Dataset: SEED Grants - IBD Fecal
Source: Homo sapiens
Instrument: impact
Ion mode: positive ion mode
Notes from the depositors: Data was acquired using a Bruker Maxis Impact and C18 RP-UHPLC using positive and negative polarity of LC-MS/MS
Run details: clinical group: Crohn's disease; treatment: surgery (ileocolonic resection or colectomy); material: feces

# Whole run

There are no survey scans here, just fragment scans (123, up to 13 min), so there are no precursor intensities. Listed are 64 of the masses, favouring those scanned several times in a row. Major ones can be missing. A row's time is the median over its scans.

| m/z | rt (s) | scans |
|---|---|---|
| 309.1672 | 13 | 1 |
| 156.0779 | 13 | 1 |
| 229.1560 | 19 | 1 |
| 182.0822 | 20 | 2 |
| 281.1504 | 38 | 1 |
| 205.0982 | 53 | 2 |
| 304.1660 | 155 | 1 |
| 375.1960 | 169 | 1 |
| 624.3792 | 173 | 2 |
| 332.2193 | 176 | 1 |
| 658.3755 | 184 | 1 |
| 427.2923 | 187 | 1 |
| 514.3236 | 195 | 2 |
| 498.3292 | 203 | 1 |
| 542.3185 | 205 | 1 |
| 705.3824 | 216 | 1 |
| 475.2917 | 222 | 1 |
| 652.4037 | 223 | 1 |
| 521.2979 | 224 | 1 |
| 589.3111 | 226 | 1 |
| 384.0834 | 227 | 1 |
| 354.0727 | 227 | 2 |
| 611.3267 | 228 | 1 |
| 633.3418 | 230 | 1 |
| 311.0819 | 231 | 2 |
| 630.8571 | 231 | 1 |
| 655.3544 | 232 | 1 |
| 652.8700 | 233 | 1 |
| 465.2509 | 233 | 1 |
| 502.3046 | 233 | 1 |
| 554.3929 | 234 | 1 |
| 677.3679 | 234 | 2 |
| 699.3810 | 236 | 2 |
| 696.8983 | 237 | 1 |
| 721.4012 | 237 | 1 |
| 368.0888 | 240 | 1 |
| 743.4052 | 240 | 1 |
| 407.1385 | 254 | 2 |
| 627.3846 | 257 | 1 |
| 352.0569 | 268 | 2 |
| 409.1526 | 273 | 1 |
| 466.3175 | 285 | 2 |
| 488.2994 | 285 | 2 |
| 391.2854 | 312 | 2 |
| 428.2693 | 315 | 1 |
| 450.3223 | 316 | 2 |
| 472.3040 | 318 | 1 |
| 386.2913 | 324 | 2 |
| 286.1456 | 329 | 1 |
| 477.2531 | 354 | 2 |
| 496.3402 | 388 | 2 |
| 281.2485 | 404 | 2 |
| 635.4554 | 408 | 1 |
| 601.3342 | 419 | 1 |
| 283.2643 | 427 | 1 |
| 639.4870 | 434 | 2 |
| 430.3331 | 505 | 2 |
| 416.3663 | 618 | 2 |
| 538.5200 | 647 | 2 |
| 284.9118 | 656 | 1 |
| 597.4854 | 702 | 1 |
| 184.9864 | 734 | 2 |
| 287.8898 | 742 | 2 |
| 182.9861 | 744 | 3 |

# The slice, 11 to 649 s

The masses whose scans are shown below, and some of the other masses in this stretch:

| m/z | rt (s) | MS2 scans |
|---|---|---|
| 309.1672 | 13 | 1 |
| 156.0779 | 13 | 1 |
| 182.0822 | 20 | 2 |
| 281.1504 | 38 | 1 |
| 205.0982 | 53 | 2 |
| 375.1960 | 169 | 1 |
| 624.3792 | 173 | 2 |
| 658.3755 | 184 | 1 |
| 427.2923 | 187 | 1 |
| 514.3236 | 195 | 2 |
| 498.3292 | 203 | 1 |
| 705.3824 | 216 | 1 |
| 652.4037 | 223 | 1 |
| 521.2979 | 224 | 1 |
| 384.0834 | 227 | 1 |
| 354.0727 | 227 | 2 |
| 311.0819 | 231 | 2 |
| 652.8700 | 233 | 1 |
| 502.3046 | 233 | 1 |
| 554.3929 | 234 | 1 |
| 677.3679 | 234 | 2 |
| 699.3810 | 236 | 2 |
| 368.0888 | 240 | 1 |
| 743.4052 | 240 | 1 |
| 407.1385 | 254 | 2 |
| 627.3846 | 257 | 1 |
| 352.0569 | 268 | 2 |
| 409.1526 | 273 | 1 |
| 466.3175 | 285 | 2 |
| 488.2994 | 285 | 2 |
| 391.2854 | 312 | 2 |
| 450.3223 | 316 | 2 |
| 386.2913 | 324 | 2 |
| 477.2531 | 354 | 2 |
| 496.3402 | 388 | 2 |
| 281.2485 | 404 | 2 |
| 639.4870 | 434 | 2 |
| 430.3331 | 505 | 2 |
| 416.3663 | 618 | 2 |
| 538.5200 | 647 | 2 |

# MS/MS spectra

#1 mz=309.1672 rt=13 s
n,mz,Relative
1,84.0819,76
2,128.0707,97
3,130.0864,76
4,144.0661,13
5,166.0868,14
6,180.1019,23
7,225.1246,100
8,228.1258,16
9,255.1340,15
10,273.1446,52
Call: Level 3: C12H24N2O7 | [M+H]+ | fructosyl-lysine or isomer | NC(CCCCNCC(=O)C(O)C(O)C(O)CO)C(=O)O

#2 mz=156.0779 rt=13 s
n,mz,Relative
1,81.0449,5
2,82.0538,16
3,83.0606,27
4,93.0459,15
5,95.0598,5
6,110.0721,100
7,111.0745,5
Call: Level 2: histidine | C6H9N3O2 | [M+H]+ | NC(Cc1cnc[nH]1)C(=O)O

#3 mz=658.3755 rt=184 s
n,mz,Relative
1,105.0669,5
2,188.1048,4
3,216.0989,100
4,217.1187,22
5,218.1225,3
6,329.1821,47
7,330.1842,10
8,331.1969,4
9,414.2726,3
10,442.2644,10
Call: C29H52N7O10+; most likely C29H51N7O10 as [M+H]+. No structure assigned. Likely class: Polypeptides.

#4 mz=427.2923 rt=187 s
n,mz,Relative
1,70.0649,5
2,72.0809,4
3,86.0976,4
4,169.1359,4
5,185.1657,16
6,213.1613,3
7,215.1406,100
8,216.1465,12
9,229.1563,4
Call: C21H39N4O5+; most likely C21H38N4O5 as [M+H]+. No structure assigned. Likely class: Polypeptides.

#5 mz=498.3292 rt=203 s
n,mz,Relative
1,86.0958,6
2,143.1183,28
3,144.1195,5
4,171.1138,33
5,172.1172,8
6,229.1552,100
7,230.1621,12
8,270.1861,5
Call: Composition C24H44N5O6+; not identified further.

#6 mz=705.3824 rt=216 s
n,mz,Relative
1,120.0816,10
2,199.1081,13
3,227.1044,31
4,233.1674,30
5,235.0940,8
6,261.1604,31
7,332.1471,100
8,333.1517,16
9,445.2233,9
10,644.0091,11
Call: Ion C43H50FN4O4+; neutral C43H49FN4O4, RDBE 21; structure open.

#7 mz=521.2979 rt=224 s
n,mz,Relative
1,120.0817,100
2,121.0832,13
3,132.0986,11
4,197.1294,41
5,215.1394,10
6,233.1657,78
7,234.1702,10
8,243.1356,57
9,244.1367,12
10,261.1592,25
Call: C26H41N4O7+; most likely C26H40N4O7 as [M+H]+. No structure assigned.

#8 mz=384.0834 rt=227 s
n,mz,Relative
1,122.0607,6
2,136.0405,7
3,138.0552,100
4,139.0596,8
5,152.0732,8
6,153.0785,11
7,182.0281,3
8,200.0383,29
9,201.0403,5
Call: Putatively Pantoprazole (C16H15F2N3O4S, [M+H]+): COc1ccnc(CS(=O)c2nc3cc(OC(F)F)ccc3[nH]2)c1OC

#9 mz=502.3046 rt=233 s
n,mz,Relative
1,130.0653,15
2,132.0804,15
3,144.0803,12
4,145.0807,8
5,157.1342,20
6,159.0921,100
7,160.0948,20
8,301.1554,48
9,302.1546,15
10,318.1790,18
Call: C26H40N5O5+; most likely C26H39N5O5 as [M+H]+. No structure assigned. Likely class: Polypeptides.

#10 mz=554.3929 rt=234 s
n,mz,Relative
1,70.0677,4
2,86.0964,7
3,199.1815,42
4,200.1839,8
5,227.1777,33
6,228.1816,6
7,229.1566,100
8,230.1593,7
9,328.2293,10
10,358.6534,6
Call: C28H52N5O6+; most likely C28H51N5O6 as [M+H]+. No structure assigned. Likely class: Polypeptides.

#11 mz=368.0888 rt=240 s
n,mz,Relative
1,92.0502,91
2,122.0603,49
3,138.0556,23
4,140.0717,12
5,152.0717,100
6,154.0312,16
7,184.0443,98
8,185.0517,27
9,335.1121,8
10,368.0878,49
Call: [M+H]+ of Pantoprazole sulfide (C16H15F2N3O3S); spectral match. COc1ccnc(CSc2nc3cc(OC(F)F)ccc3[nH]2)c1OC

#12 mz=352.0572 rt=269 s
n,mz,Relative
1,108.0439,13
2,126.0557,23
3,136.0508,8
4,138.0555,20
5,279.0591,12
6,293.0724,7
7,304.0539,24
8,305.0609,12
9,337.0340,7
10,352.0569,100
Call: Level 4: C15H12F2N3O3S+.

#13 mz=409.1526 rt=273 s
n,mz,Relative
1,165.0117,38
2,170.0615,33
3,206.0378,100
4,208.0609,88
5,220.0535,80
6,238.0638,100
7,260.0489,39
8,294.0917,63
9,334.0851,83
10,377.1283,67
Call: Level 3: C20H25ClN2O5 | [M+H]+ | amlodipine or isomer | CCOC(=O)C1=C(COCCN)NC(C)=C(C(=O)OC)C1c1ccccc1Cl The spectrum does not separate it from CCOC(=O)C1=C(COCCN)N=C(C)C(C(=O)OC)C1c1ccccc1Cl.

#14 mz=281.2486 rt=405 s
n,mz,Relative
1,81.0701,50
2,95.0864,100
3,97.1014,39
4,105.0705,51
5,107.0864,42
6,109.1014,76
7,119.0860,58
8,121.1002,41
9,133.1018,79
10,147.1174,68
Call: Composition C18H33O2+; not identified further.

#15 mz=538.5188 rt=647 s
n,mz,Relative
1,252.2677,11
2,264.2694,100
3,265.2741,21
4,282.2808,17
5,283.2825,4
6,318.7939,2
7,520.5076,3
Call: ceramide; Cer 18:1;O2/16:0; C34H67NO3; [M+H]+.

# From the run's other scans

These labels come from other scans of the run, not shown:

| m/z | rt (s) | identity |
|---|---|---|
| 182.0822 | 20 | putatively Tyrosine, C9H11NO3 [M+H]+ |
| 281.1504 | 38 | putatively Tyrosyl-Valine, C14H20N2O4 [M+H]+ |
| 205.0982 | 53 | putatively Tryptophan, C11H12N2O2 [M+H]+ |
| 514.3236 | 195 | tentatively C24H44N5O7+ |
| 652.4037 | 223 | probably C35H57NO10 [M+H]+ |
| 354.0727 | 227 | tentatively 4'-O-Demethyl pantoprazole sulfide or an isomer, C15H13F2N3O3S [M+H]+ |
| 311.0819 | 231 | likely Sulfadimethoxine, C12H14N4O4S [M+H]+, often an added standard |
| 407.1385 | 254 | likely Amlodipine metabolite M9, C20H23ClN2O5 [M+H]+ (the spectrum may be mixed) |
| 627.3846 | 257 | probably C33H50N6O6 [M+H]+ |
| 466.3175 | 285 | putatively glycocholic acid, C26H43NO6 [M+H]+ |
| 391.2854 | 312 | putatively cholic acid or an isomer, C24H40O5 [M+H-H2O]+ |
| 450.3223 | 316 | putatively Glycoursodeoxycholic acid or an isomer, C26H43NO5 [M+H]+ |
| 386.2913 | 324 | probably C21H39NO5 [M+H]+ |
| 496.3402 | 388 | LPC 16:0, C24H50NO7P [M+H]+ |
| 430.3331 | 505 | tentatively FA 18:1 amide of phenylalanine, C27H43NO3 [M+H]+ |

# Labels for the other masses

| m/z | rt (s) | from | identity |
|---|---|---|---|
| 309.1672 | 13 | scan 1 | tentatively fructosyl-lysine or an isomer, C12H24N2O7 [M+H]+ |
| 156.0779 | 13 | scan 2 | putatively histidine, C6H9N3O2 [M+H]+ |
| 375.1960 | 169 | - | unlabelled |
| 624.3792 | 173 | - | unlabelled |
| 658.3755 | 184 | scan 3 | probably C29H51N7O10 [M+H]+ |
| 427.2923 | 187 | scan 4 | probably C21H38N4O5 [M+H]+ |
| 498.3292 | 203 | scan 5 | C24H44N5O6+ |
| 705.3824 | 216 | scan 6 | C43H50FN4O4+ |
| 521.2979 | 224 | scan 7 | probably C26H40N4O7 [M+H]+ |
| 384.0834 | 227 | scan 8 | putatively Pantoprazole, C16H15F2N3O4S [M+H]+ |
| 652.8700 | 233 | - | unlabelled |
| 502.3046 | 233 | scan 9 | probably C26H39N5O5 [M+H]+ |
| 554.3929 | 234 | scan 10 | probably C28H51N5O6 [M+H]+ |
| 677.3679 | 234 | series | probably a PEG-type polymer or detergent, one of a series 44.026 Da apart in neutral mass |
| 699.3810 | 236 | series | probably a PEG-type polymer or detergent, one of a series 44.026 Da apart in neutral mass |
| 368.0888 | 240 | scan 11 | putatively Pantoprazole sulfide, C16H15F2N3O3S [M+H]+ |
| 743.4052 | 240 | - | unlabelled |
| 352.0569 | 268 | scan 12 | C15H12F2N3O3S+ |
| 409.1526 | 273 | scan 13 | tentatively amlodipine or an isomer, C20H25ClN2O5 [M+H]+ |
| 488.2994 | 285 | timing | probably [M+Na]+ of the molecule that gives 466.3175 (putatively glycocholic acid) |
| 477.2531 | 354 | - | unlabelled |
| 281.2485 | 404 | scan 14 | C18H33O2+ |
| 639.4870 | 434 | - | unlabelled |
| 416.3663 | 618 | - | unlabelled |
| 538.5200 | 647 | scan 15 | Cer 18:1;O2/16:0, C34H67NO3 [M+H]+ |

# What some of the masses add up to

- At 285 s, 2 masses probably come from one molecule, putatively glycocholic acid (C26H43NO6): 466.3175 [M+H]+ and 488.2994 [M+Na]+.